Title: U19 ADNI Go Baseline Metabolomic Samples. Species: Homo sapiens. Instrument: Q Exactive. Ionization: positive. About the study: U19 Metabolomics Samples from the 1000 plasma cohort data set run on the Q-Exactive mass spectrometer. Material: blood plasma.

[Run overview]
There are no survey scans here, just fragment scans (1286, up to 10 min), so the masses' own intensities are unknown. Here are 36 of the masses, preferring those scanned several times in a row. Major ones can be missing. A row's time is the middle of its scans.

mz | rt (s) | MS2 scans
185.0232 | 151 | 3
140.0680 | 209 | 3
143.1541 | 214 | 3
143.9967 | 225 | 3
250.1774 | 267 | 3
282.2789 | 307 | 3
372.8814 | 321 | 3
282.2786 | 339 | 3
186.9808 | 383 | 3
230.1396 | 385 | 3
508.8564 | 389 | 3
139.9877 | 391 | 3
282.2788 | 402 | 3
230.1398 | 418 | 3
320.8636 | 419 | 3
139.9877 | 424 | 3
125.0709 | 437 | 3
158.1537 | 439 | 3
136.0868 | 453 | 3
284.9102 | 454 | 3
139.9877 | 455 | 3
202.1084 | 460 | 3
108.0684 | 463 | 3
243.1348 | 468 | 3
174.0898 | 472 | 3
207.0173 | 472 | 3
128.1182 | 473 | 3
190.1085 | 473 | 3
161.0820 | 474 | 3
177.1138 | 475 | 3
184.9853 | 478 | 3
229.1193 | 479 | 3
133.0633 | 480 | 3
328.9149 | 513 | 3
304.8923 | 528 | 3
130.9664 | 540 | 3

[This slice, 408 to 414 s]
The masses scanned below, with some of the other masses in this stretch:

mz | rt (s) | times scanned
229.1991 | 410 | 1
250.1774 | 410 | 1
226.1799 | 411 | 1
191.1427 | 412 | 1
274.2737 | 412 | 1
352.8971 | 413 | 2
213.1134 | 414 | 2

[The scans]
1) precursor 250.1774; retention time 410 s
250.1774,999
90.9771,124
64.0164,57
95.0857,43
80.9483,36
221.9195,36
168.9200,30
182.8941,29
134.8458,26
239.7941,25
Composition C13H25NNaO2+; not identified further. This ion alone may not settle the call.

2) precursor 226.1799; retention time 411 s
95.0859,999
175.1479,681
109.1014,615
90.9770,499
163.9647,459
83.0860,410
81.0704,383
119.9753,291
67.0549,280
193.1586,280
Tentative composition C13H24NO2+.
Annotated peaks: 109.1014 = C8H13+ | 95.0859 = C7H11+ | 83.0860 = C6H11+ | 81.0704 = C6H9+ | 67.0549 = C5H7+

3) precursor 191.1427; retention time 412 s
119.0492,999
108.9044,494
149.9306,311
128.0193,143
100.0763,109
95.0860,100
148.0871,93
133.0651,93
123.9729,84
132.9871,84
Ion C13H19O+, likely [M+H]+ of C13H18O; structure open.

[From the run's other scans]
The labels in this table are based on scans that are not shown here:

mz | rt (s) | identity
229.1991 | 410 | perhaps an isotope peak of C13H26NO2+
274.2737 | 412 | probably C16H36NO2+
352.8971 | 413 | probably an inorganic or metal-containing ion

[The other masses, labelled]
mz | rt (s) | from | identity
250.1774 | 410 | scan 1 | probably C13H25NNaO2+
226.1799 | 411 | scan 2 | tentatively C13H24NO2+
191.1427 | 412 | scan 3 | probably C13H18O [M+H]+
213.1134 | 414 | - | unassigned